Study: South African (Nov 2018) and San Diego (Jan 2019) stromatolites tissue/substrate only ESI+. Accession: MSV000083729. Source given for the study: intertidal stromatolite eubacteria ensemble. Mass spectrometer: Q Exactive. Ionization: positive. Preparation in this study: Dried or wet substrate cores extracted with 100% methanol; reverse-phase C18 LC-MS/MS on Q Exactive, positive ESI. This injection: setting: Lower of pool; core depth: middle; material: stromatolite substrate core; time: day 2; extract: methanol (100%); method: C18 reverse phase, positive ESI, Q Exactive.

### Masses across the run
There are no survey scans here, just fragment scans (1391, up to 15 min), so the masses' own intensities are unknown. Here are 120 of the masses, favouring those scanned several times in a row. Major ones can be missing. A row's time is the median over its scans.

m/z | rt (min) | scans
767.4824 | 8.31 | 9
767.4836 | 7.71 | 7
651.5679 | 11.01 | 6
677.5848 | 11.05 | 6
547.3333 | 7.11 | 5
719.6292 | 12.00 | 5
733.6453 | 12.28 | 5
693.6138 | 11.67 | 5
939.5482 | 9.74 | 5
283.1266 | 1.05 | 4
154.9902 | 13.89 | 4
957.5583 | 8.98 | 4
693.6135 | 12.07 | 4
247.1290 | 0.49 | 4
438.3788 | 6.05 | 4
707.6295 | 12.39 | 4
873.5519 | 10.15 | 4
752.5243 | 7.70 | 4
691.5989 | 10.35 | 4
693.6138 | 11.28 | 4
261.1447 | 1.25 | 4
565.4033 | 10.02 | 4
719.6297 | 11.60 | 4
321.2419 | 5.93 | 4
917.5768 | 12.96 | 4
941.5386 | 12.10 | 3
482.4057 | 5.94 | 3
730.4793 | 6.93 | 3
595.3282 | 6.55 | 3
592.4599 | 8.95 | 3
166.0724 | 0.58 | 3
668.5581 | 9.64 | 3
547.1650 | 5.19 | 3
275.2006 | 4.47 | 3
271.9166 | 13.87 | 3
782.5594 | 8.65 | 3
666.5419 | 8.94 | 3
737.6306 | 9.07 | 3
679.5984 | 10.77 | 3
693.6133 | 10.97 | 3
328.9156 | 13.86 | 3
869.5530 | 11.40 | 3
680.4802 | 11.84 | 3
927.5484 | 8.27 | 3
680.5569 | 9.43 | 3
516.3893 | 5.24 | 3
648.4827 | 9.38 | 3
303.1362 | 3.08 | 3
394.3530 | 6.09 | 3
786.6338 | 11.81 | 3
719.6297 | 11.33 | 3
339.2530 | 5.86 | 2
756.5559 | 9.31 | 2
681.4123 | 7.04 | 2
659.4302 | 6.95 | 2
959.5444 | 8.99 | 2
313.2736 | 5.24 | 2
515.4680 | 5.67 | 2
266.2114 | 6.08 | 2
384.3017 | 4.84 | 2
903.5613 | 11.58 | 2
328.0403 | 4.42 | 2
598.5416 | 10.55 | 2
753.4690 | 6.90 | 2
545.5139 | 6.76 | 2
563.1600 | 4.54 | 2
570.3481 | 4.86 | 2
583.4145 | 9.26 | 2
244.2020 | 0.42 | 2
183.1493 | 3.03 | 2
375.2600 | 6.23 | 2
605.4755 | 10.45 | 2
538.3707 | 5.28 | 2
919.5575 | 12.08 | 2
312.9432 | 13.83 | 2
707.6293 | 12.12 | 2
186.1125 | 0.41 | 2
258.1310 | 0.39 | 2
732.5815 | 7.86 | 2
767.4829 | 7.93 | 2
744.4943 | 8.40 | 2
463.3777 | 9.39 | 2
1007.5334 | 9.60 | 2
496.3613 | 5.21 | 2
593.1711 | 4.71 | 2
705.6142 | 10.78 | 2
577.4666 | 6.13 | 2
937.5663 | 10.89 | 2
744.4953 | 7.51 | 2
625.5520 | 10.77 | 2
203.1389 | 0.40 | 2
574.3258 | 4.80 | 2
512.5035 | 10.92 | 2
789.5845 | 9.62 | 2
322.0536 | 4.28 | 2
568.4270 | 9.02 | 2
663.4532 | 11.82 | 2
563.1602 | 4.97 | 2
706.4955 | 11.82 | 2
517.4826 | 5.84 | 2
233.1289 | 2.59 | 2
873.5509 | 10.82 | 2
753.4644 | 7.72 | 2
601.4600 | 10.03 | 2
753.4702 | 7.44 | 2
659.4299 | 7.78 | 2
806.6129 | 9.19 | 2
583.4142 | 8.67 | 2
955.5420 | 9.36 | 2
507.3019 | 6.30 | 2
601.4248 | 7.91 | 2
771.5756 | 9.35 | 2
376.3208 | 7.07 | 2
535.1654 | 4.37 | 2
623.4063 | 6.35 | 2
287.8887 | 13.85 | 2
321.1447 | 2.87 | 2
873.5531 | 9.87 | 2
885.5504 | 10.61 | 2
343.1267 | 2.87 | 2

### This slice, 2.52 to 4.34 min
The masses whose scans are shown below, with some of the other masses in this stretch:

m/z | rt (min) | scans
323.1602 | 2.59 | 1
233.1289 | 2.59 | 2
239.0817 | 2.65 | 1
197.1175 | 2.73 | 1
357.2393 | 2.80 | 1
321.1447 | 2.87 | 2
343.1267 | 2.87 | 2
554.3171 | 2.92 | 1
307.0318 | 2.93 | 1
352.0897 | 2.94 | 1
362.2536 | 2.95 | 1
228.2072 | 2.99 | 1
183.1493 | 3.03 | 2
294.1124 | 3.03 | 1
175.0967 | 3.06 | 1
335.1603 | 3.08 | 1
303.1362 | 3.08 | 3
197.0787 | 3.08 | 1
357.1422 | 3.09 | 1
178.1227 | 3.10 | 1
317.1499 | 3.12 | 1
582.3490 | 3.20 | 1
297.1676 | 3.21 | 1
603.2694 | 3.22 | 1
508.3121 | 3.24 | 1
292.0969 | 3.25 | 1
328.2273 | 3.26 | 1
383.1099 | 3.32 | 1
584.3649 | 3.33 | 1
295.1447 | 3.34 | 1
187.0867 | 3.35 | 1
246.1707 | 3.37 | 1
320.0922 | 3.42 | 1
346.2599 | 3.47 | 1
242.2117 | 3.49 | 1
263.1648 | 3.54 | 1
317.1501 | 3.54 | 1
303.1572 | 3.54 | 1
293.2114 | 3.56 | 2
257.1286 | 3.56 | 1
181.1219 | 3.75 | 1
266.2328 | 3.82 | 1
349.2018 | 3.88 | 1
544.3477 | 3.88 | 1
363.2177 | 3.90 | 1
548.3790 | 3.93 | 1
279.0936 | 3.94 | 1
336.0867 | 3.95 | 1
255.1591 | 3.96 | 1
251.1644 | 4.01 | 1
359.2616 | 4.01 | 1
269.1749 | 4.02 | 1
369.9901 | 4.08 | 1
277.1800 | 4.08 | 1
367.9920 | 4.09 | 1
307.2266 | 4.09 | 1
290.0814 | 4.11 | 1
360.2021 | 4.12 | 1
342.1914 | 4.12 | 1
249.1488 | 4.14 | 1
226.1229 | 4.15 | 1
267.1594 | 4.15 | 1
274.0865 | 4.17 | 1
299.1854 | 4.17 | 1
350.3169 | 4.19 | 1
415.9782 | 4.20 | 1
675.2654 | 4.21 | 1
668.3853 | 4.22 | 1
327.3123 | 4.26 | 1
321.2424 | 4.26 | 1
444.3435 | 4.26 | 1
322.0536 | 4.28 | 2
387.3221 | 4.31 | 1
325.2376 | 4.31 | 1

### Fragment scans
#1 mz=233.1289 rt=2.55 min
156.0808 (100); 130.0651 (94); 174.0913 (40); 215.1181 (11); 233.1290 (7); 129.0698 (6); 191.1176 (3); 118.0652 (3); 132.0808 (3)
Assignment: Tentatively N-acetyl-l-tryptophanol, CC(=O)NC(CO)Cc1c[nH]c2ccccc12 (C13H16N2O2, [M+H]+). Confidence 0.62. Likely class: Indoles and derivatives.
Candidates for C13H16N2O2 [M+H]+, with the chance of each: N-acetyl-l-tryptophanol, CC(=O)NC(CO)Cc1c[nH]c2ccccc12 62%; none of these 38%
Assigned peaks: 233.1290 precursor; 215.1181 C13H15N2O+; 174.0913 C11H12NO+; 156.0808 C11H10N+; 130.0651 C9H8N+; 129.0698 C10H9+

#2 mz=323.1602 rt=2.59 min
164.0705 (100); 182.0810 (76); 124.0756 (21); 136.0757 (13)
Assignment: Tentative composition C16H23N2O5+. Confidence 0.51.
Assigned peaks: 182.0810 C9H12NO3+; 164.0705 C9H10NO2+; 136.0757 C8H10NO+; 124.0756 C7H10NO+

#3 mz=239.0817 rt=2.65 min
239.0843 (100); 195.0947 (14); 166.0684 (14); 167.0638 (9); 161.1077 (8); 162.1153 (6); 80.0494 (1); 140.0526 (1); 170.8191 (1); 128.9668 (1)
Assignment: By mass alone: 161.1077 C10H13N2+, 80.0494 C5H6N+.

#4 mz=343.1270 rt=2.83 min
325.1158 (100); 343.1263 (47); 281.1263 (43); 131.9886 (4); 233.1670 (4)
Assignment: Likely formula C16H20N2O5 ([M+Na]+, ion C16H20N2NaO5+). Another ion of the same compound would help confirm this. Confidence 0.84.
Assigned peaks: 343.1263 precursor; 325.1158 C16H18N2NaO4+; 281.1263 C15H18N2NaO2+

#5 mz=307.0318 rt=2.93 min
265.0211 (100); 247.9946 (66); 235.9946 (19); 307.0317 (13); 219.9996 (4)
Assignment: Tentative composition C12H11N4O2S2+. Confidence 0.54.
Assigned peaks: 307.0317 precursor; 265.0211 C10H9N4OS2+; 247.9946 C10H6N3OS2+; 235.9946 C9H6N3OS2+; 219.9996 C9H6N3S2+

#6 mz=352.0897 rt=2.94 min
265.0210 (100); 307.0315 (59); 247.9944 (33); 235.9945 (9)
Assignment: Neutral losses: C2H7N to 307.0315.

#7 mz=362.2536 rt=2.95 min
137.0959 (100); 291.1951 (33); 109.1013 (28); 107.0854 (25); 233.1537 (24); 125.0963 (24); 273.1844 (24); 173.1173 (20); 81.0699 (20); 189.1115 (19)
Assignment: Tentatively delta14-9-PhytoF, CCC(O)C=CC(O)C1CC(O)C(CCCCCCCC(=O)O)O1 or a related isomer (C18H32O6, [M+NH4]+). Confidence 0.56. Likely class: Fatty Acyls.
Candidates for C18H32O6 [M+NH4]+, with the chance of each: delta14-9-PhytoF, CCC(O)C=CC(O)C1CC(O)C(CCCCCCCC(=O)O)O1 7%; delta14-10-PhytoF, CCC(O)C=CC1OC(C(O)CCCCCCCC(=O)O)CC1O 5%; FA 18:2+4O, CCC(O)C1CC(O)C(C=CC(O)CCCCCCCC(=O)O)O1 4%; delta10-13-PhytoF, CCC1OC(C(O)C=CC(O)CCCCCCCC(=O)O)CC1O 3%; none of these 81%
Assigned peaks: 291.1951 C18H27O3+; 273.1844 C18H25O2+; 233.1537 C15H21O2+; 189.1115 C9H17O4+; 173.1173 C9H17O3+; 137.0959 C9H13O+; 125.0963 C8H13O+; 109.1013 C8H13+; 107.0854 C8H11+; 81.0699 C6H9+

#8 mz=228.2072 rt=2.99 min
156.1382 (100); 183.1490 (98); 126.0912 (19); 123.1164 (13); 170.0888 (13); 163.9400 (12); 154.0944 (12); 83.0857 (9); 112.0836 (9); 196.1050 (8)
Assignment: Tentative composition C12H26N3O+. Confidence 0.85.
Assigned peaks: 183.1490 C10H19N2O+; 156.1382 C9H18NO+; 126.0912 C7H12NO+; 123.1164 C9H15+; 83.0857 C6H11+

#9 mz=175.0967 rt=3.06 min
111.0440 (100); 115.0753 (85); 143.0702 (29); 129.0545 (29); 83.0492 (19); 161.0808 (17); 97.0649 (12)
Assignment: Likely Dimethyl adipate, COC(=O)CCCCC(=O)OC (C8H14O4, [M+H]+). Confidence 0.75. Likely class: Fatty Acyls.
Candidates for C8H14O4 [M+H]+, with the chance of each: Dimethyl adipate, COC(=O)CCCCC(=O)OC 75%; none of these 25%
Assigned peaks: 161.0808 C7H13O4+; 143.0702 C7H11O3+; 129.0545 C6H9O3+; 115.0753 C6H11O2+ from *CCCCC(=O)OC; 111.0440 C6H7O2+; 97.0649 C6H9O+; 83.0492 C5H7O+

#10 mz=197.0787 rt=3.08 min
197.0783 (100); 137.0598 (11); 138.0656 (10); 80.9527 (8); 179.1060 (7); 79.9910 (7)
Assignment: Elutes with scan 9, and together they fit one molecule, C8H14O4, as [M+H]+ there and [M+Na]+ here. The ion is then C8H14NaO4+.

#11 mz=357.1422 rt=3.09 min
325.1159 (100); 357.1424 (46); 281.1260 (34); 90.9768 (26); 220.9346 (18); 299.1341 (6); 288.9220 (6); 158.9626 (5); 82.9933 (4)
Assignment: Tentative composition C17H22N2NaO5+. Confidence 0.50.
Assigned peaks: 357.1424 precursor; 325.1159 C16H18N2NaO4+; 281.1260 C15H18N2NaO2+

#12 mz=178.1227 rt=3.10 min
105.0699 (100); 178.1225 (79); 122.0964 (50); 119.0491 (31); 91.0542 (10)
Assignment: Likely N-Phenethylpropionamide, CCC(=O)NCCc1ccccc1 (C11H15NO, [M+H]+). Confidence 0.77. Likely class: Benzene and substituted derivatives.
Candidates for C11H15NO [M+H]+, with the chance of each: N-Phenethylpropionamide, CCC(=O)NCCc1ccccc1 77%; none of these 23%
Assigned peaks: 178.1225 precursor; 122.0964 C8H12N+ from *NCCc1ccccc1; 119.0491 C8H7O+; 105.0699 C8H9+ from *CCc1ccccc1; 91.0542 C7H7+ benzyl/tropylium

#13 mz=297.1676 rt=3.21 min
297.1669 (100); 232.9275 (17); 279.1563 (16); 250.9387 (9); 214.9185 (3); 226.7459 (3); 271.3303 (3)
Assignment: Reads as inorganic or metal-containing ion. Confidence 0.80.

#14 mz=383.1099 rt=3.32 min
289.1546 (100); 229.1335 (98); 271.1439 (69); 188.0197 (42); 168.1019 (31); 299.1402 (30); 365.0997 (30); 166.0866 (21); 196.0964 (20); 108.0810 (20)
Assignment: Likely formula C17H22N2O4S2 ([M+H]+, ion C17H23N2O4S2+). Confidence 0.70.
Assigned peaks: 365.0997 C17H21N2O3S2+; 299.1402 C17H19N2O3+; 289.1546 C16H21N2O3+; 271.1439 C16H19N2O2+; 229.1335 C14H17N2O+; 196.0964 C10H14NO3+; 188.0197 C7H10NOS2+; 168.1019 C9H14NO2+; 166.0866 C9H12NO2+; 108.0810 C7H10N+

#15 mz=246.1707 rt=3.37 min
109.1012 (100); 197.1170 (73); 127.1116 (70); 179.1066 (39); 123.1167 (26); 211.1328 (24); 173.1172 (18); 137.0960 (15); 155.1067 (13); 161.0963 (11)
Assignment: A weak lead: FA 11:2;O2 methyl ester, C12H20O4, [M+NH4]+. Confidence 0.50.
Assigned peaks: 211.1328 C12H19O3+; 197.1170 C11H17O3+; 179.1066 C11H15O2+; 173.1172 C9H17O3+; 161.0963 C11H13O+; 155.1067 C9H15O2+; 137.0960 C9H13O+; 127.1116 C8H15O+; 123.1167 C9H15+; 109.1012 C8H13+

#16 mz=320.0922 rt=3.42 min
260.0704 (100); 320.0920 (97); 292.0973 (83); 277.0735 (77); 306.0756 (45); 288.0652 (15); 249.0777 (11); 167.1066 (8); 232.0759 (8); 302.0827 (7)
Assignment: Composition C19H14NO4+; not identified further. Confidence 1.00.
Assigned peaks: 320.0920 precursor; 306.0756 C18H12NO4+; 302.0827 C19H12NO3+; 292.0973 C18H14NO3+; 288.0652 C18H10NO3+; 277.0735 C17H11NO3+•; 260.0704 C17H10NO2+; 249.0777 C16H11NO2+•; 232.0759 C16H10NO+

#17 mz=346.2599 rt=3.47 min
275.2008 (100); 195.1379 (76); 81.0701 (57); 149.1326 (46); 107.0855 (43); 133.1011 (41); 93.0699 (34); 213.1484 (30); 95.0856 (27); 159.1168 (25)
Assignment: Likely formula C18H32O5 ([M+NH4]+, ion C18H36NO5+). Confidence 0.97. Likely class: Fatty Acyls.
Assigned peaks: 275.2008 C18H27O2+; 213.1484 C12H21O3+; 159.1168 C12H15+; 149.1326 C11H17+; 133.1011 C10H13+; 107.0855 C8H11+; 95.0856 C7H11+; 93.0699 C7H9+; 81.0701 C6H9+

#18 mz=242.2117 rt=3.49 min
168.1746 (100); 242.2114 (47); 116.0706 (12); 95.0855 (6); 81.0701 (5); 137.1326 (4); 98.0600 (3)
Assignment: Likely formula C14H27NO2 ([M+H]+, ion C14H28NO2+). Confidence 0.91.
Assigned peaks: 242.2114 precursor; 168.1746 C11H22N+; 116.0706 C5H10NO2+; 95.0855 C7H11+; 81.0701 C6H9+

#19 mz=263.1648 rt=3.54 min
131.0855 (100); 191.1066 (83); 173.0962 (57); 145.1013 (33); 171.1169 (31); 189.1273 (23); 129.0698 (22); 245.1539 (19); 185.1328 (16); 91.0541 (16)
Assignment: Composition C16H23O3+; not identified further. Confidence 1.00.
Candidates for C16H24O4 [M+H-H2O]+, with the chance of each: CCC(=O)C=CC1CCC(O)C1CC=CCCC(=O)O 10%; none of these 90%
Assigned peaks: 245.1539 C16H21O2+; 191.1066 C12H15O2+; 189.1273 C13H17O+; 185.1328 C14H17+; 173.0962 C12H13O+; 171.1169 C13H15+; 145.1013 C11H13+; 131.0855 C10H11+; 129.0698 C10H9+; 91.0541 C7H7+

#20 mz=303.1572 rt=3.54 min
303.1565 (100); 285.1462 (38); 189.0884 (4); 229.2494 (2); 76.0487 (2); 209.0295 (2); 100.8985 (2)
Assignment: Tentative composition C16H24NaO4+. Confidence 0.87.
Assigned peaks: 303.1565 precursor; 285.1462 C16H22NaO3+; 189.0884 C10H14NaO2+

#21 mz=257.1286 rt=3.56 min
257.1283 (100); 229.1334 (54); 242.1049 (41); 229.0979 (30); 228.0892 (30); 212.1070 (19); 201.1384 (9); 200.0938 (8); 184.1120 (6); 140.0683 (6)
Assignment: Composition C15H17N2O2+; not identified further. May be an in-source fragment. Confidence 1.00.
Assigned peaks: 257.1283 precursor; 242.1049 C14H14N2O2+•; 229.1334 C14H17N2O+; 229.0979 C13H13N2O2+; 228.0892 C13H12N2O2+•; 212.1070 C14H14NO+; 201.1384 C13H17N2+; 200.0938 C12H12N2O+•; 184.1120 C13H14N+

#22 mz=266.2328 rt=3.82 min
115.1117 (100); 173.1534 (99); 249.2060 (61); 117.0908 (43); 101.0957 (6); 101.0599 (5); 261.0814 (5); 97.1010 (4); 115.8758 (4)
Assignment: Likely Tri(propylene glycol) butyl ether, CCCCOCC(C)OCC(C)OCC(C)O (C13H28O4, [M+NH4]+). Confidence 0.71. Likely class: Organooxygen compounds.
Candidates for C13H28O4 [M+NH4]+, with the chance of each: Tri(propylene glycol) butyl ether, CCCCOCC(C)OCC(C)OCC(C)O 71%; 3-[3-(3-butoxypropoxy)propoxy]propan-1-ol, CCCCOCCCOCCCOCCCO 8%; none of these 21%
Assigned peaks: 249.2060 C13H29O4+; 173.1534 C10H21O2+ from *C(C)COC(C)COCCCC; 117.0908 C6H13O2+ from *CC(C)OCC(C)O; 115.1117 C7H15O+ from *C(C)COCCCC; 101.0957 C6H13O+; 101.0599 C5H9O2+; 97.1010 C7H13+

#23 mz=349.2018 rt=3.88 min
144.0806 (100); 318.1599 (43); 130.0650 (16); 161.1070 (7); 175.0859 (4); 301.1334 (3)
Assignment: Neutral losses: CH5N to 318.1599. Tentative formulas, best first: C21H25N4O+, score 0.64. The first would be C21H24N4O as [M+H]+. If C21H25N4O+: fragments: 318.1599 C20H20N3O+, 161.1070 C10H13N2+, 144.0806 C10H10N+, 130.0650 C9H8N+.

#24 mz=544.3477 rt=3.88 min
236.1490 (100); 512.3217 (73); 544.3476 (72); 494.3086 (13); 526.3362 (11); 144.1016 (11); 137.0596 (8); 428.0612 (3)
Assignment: Neutral losses: H2O to 526.3362, CH4O to 512.3217. Tentative formulas, best first: C28H50NO9+, score 0.87. The first would be C28H49NO9 as [M+H]+. If C28H50NO9+: fragment formulas: 526.3362 C28H48NO8+, 512.3217 C27H46NO8+, 494.3086 C27H44NO7+, 236.1490 C10H22NO5+, 144.1016 C7H14NO2+, 137.0596 C8H9O2+.

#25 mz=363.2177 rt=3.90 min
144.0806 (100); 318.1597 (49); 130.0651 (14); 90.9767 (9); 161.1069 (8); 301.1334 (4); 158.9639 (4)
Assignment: Tentative composition C22H27N4O+. Confidence 0.58.
Assigned peaks: 318.1597 C20H20N3O+; 161.1069 C10H13N2+; 144.0806 C10H10N+; 130.0651 C9H8N+

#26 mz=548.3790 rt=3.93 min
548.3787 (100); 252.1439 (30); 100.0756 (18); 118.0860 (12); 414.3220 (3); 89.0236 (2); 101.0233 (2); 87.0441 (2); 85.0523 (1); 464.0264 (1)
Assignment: Tentative composition C28H54NO9+. Confidence 0.59.
Assigned peaks: 548.3787 precursor; 414.3220 C23H44NO5+; 252.1439 C10H22NO6+; 118.0860 C5H12NO2+; 101.0233 C4H5O3+; 100.0756 C5H10NO+; 89.0236 C3H5O3+; 87.0441 C4H7O2+

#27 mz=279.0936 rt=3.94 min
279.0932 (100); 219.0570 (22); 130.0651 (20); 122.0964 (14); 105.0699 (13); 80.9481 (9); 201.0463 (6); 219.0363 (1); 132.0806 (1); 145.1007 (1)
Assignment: Tentative composition C18H16OP+. This scan alone may not settle the call.

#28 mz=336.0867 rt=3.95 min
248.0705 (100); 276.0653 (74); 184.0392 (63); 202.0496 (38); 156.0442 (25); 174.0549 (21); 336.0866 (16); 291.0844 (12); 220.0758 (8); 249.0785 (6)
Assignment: Composition C19H14NO5+; not identified further. Confidence 0.99.
Assigned peaks: 336.0866 precursor; 276.0653 C17H10NO3+; 248.0705 C16H10NO2+; 220.0758 C15H10NO+; 202.0496 C11H8NO3+; 184.0392 C11H6NO2+; 174.0549 C10H8NO2+; 156.0442 C10H6NO+

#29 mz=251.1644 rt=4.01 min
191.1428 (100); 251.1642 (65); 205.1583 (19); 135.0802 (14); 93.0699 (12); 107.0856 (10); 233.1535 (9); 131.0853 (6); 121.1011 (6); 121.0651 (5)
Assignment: Composition C15H23O3+; not identified further. Confidence 1.00.
Assigned peaks: 251.1642 precursor; 233.1535 C15H21O2+; 205.1583 C14H21O+; 191.1428 C13H19O+; 135.0802 C9H11O+; 131.0853 C10H11+; 121.1011 C9H13+; 121.0651 C8H9O+; 107.0856 C8H11+; 93.0699 C7H9+

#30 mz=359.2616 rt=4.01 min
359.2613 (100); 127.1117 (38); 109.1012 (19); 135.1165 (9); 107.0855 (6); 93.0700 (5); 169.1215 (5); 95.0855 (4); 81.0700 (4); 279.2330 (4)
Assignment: Tentative formulas, best first: C20H39O3S+, score 0.57. If C20H39O3S+: assigned product ions: 279.2330 C18H31O2+, 169.1215 C10H17O2+, 135.1165 C10H15+, 127.1117 C8H15O+, 109.1012 C8H13+, 107.0855 C8H11+, 95.0855 C7H11+, 93.0700 C7H9+, 81.0700 C6H9+.

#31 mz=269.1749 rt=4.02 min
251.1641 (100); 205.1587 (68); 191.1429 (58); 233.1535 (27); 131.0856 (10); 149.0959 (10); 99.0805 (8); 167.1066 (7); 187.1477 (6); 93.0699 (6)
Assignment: Likely formula C15H24O4 ([M+H]+, ion C15H25O4+). Confidence 0.81.
Assigned peaks: 251.1641 C15H23O3+; 233.1535 C15H21O2+; 205.1587 C14H21O+; 191.1429 C13H19O+; 187.1477 C14H19+; 167.1066 C10H15O2+; 149.0959 C10H13O+; 131.0856 C10H11+; 99.0805 C6H11O+; 93.0699 C7H9+

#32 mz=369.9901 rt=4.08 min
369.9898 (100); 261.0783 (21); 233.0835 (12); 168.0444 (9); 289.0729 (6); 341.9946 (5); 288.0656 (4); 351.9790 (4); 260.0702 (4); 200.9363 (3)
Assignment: Neutral losses: H2O to 351.9790, CO to 341.9946.

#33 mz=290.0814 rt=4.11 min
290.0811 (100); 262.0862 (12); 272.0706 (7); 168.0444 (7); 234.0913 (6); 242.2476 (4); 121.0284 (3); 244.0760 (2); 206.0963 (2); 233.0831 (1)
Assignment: Likely formula C18H11NO3 ([M+H]+, ion C18H12NO3+). Confidence 0.95.
Assigned peaks: 290.0811 precursor; 272.0706 C18H10NO2+; 262.0862 C17H12NO2+; 244.0760 C17H10NO+; 234.0913 C16H12NO+; 233.0831 C16H11NO+•; 206.0963 C15H12N+; 168.0444 C11H6NO+; 121.0284 C7H5O2+

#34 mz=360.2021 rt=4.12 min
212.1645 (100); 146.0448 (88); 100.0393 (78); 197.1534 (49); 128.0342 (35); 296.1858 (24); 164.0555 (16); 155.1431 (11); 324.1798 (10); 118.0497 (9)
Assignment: Likely formula C17H29NO7 ([M+H]+, ion C17H30NO7+). Confidence 0.98.
Assigned peaks: 324.1798 C17H26NO5+; 296.1858 C16H26NO4+; 212.1645 C12H22NO2+; 197.1534 C12H21O2+; 164.0555 C5H10NO5+; 155.1431 C10H19O+; 146.0448 C5H8NO4+; 128.0342 C5H6NO3+; 118.0497 C4H8NO3+; 100.0393 C4H6NO2+

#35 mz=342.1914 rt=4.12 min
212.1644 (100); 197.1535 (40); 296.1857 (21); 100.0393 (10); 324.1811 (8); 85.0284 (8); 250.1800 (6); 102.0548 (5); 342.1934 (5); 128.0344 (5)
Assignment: Comes out with scan 34, and the two masses fit one molecule, C17H29NO7, as [M+H]+ there and [M+H-H2O]+ here. So this ion is probably C17H28NO6+.
Assigned peaks: 342.1934 precursor; 324.1811 C17H26NO5+; 296.1857 C16H26NO4+; 250.1800 C15H24NO2+; 212.1644 C12H22NO2+; 197.1535 C12H21O2+; 128.0344 C5H6NO3+; 102.0548 C4H8NO2+; 100.0393 C4H6NO2+; 85.0284 C4H5O2+

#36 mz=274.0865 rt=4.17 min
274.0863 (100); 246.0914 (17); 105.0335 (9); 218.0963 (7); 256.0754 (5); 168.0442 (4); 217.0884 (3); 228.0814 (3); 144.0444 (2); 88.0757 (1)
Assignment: Likely formula C18H11NO2 ([M+H]+, ion C18H12NO2+). Confidence 0.91.
Candidates for C18H11NO2 [M+H]+, with the chance of each: 2-(1H-indol-3-yl)naphthalene-1,4-dione, O=C1C=C(c2c[nH]c3ccccc23)C(=O)c2ccccc21 12%; 1-phenyl-9H-carbazole-3,4-dione, O=C1C=C(c2ccccc2)c2[nH]c3ccccc3c2C1=O 6%; Quinoline Yellow SS, O=C1c2ccccc2C(=O)C1c1ccc2ccccc2n1 5%; O=C1C=C(c2ccccc2)C(=O)c2c1[nH]c1ccccc21 (in silico) 5%; none of these 72%
Assigned peaks: 274.0863 precursor; 256.0754 C18H10NO+; 246.0914 C17H12NO+; 228.0814 C17H10N+; 218.0963 C16H12N+; 217.0884 C16H11N+•; 168.0442 C11H6NO+; 144.0444 C9H6NO+; 105.0335 C7H5O+

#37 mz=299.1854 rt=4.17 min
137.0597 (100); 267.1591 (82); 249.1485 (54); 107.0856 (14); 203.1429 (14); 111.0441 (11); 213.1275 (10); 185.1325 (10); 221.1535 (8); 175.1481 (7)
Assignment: Likely formula C16H26O5 ([M+H]+, ion C16H27O5+). Confidence 0.97.
Candidates for C16H26O5 [M+H]+, with the chance of each: 9-(2-methoxy-3,4-dimethyl-5-oxofuran-2-yl)nonanoic acid, COC1(CCCCCCCCC(=O)O)OC(=O)C(C)=C1C (in silico) 13%; none of these 87%
Assigned peaks: 267.1591 C15H23O4+; 249.1485 C15H21O3+; 221.1535 C14H21O2+; 213.1275 C15H17O+; 203.1429 C14H19O+; 185.1325 C14H17+; 175.1481 C13H19+; 137.0597 C8H9O2+; 111.0441 C6H7O2+; 107.0856 C8H11+

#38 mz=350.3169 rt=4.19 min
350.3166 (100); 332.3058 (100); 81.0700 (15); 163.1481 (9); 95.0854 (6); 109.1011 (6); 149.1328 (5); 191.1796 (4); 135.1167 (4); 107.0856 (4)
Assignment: Likely formula C21H39N3O ([M+H]+, ion C21H40N3O+). Confidence 0.89. Likely class: Prenol lipids.
Assigned peaks: 350.3166 precursor; 332.3058 C21H38N3+; 191.1796 C14H23+; 163.1481 C12H19+; 149.1328 C11H17+; 109.1011 C8H13+; 95.0854 C7H11+; 81.0700 C6H9+

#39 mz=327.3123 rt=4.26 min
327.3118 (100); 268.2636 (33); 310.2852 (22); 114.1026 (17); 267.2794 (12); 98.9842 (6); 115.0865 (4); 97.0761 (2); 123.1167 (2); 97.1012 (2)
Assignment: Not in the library, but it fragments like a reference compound (CCCCCCCCCCCCCCCC(=O)NCCCCN=C(N)N) offset by -42.0470 = -C3H6. 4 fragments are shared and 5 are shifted. So [M+H]+ of C18H38N4O. Reads as C3H6 fewer (shorter chain).
Assigned peaks: 327.3118 precursor; 310.2852 C18H36N3O+; 268.2636 C17H34NO+; 267.2794 C17H35N2+; 115.0865 C5H11N2O+; 114.1026 C5H12N3+; 97.0761 C5H9N2+

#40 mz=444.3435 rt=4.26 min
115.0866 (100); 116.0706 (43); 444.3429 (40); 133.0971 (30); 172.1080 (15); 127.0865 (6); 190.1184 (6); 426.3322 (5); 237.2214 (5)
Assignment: Likely formula C23H45N3O5 ([M+H]+, ion C23H46N3O5+). Confidence 0.96. Likely class: Carboxylic acids and derivatives.
Candidates for C23H45N3O5 [M+H]+, with the chance of each: CCCCCCCCCCCCCC(O)CC(=O)NCC(=O)NC(CCCN)C(=O)O (in silico) 21%; none of these 79%
Assigned peaks: 444.3429 precursor; 426.3322 C23H44N3O4+; 237.2214 C16H29O+; 190.1184 C7H16N3O3+; 172.1080 C7H14N3O2+; 133.0971 C5H13N2O2+; 127.0865 C6H11N2O+; 116.0706 C5H10NO2+; 115.0866 C5H11N2O+

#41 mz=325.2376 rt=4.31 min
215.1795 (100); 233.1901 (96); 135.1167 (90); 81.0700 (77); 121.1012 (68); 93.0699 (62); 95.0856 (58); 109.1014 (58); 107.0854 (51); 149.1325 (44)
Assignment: Composition C19H33O4+; not identified further. Confidence 1.00.
Assigned peaks: 233.1901 C16H25O+; 215.1795 C16H23+; 149.1325 C11H17+; 135.1167 C10H15+; 121.1012 C9H13+; 109.1014 C8H13+; 107.0854 C8H11+; 95.0856 C7H11+; 93.0699 C7H9+; 81.0700 C6H9+

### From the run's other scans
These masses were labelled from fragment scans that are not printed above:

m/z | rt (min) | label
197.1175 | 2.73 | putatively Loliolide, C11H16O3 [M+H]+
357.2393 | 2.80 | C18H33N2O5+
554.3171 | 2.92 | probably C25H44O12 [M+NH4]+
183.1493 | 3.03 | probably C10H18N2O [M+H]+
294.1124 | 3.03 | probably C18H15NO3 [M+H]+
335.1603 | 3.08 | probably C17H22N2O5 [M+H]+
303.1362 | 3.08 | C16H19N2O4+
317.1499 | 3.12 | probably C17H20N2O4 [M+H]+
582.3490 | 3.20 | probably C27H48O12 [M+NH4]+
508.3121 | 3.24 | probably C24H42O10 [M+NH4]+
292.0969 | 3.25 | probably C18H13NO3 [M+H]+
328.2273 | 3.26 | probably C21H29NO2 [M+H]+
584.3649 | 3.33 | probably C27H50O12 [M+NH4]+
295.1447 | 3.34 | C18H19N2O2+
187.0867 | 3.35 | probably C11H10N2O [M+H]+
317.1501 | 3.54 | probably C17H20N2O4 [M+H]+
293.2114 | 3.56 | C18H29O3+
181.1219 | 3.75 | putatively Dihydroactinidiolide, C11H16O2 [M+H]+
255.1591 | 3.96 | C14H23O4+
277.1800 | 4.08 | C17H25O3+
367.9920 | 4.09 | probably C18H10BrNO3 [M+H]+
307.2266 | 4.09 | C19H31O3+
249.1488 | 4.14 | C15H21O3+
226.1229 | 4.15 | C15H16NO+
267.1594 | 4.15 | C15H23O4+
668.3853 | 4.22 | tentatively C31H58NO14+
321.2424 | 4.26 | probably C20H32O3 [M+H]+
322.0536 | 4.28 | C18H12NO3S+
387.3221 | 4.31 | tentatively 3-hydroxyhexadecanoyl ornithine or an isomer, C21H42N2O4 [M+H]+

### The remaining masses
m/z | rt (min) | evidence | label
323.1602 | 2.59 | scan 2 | tentatively C16H23N2O5+
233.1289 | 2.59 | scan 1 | tentatively N-acetyl-l-tryptophanol, C13H16N2O2 [M+H]+
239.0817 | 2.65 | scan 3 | no label
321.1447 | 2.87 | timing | probably [M+H]+ of the molecule that gives 343.1267 (C16H20N2O5)
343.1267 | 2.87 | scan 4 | probably C16H20N2O5 [M+Na]+
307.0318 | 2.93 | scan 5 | tentatively C12H11N4O2S2+
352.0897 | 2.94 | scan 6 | no label
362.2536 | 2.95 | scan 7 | tentatively delta14-9-PhytoF or an isomer, C18H32O6 [M+NH4]+
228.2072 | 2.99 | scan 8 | tentatively C12H26N3O+
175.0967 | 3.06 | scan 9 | likely Dimethyl adipate, C8H14O4 [M+H]+, usually a lab contaminant
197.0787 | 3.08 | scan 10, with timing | probably [M+Na]+ of the molecule that gives 175.0967 (likely Dimethyl adipate), usually a lab contaminant
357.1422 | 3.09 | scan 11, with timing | probably [M+Na]+ of the molecule that gives 335.1603 (C17H22N2O5)
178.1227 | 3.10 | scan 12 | likely N-Phenethylpropionamide, C11H15NO [M+H]+
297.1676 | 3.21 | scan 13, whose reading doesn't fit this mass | no label
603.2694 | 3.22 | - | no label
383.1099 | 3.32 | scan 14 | probably C17H22N2O4S2 [M+H]+
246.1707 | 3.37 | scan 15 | tentatively FA 11:2;O2 methyl ester, C12H20O4 [M+NH4]+
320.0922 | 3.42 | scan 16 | C19H14NO4+
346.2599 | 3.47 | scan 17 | probably C18H32O5 [M+NH4]+
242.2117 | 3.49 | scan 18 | probably C14H27NO2 [M+H]+
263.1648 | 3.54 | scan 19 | C16H23O3+
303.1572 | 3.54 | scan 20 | tentatively C16H24NaO4+
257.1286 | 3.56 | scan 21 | C15H17N2O2+
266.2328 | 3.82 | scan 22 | likely Tri(propylene glycol) butyl ether, C13H28O4 [M+NH4]+, usually a lab contaminant
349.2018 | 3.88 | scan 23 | no label
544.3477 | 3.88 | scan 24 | no label
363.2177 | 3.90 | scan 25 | tentatively C22H27N4O+
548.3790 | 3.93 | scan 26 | tentatively C28H54NO9+
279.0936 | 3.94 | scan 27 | tentatively C18H16OP+
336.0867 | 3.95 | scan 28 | C19H14NO5+
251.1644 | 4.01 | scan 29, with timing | probably [M+H-H2O]+ of the molecule that gives 269.1749 (C15H24O4)
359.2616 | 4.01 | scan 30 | no label
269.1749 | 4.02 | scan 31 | probably C15H24O4 [M+H]+
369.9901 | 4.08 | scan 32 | no label
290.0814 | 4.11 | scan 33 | probably C18H11NO3 [M+H]+
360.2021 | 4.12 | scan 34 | probably C17H29NO7 [M+H]+
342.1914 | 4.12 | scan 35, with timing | probably [M+H-H2O]+ of the molecule that gives 360.2021 (C17H29NO7)
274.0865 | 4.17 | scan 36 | probably C18H11NO2 [M+H]+
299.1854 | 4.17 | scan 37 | probably C16H26O5 [M+H]+
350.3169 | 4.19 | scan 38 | probably C21H39N3O [M+H]+
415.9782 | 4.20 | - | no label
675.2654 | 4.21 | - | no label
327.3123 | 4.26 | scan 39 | probably C18H38N4O [M+H]+
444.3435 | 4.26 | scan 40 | probably C23H45N3O5 [M+H]+
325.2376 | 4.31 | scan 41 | C19H33O4+

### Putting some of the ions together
- At 2.87 min, 2 masses probably come from one molecule, C16H20N2O5: 343.1267 [M+Na]+ and 321.1447 [M+H]+.
- At 3.06 min, 2 masses probably come from one molecule, likely Dimethyl adipate (C8H14O4), usually a lab contaminant: 175.0967 [M+H]+ and 197.0787 [M+Na]+.
- At 3.08 min, 2 masses probably come from one molecule, C17H22N2O5: 335.1603 [M+H]+ and 357.1422 [M+Na]+.
- At 4.02 min, 2 masses probably come from one molecule, C15H24O4: 269.1749 [M+H]+ and 251.1644 [M+H-H2O]+.
- At 4.12 min, 2 masses probably come from one molecule, C17H29NO7: 360.2021 [M+H]+ and 342.1914 [M+H-H2O]+.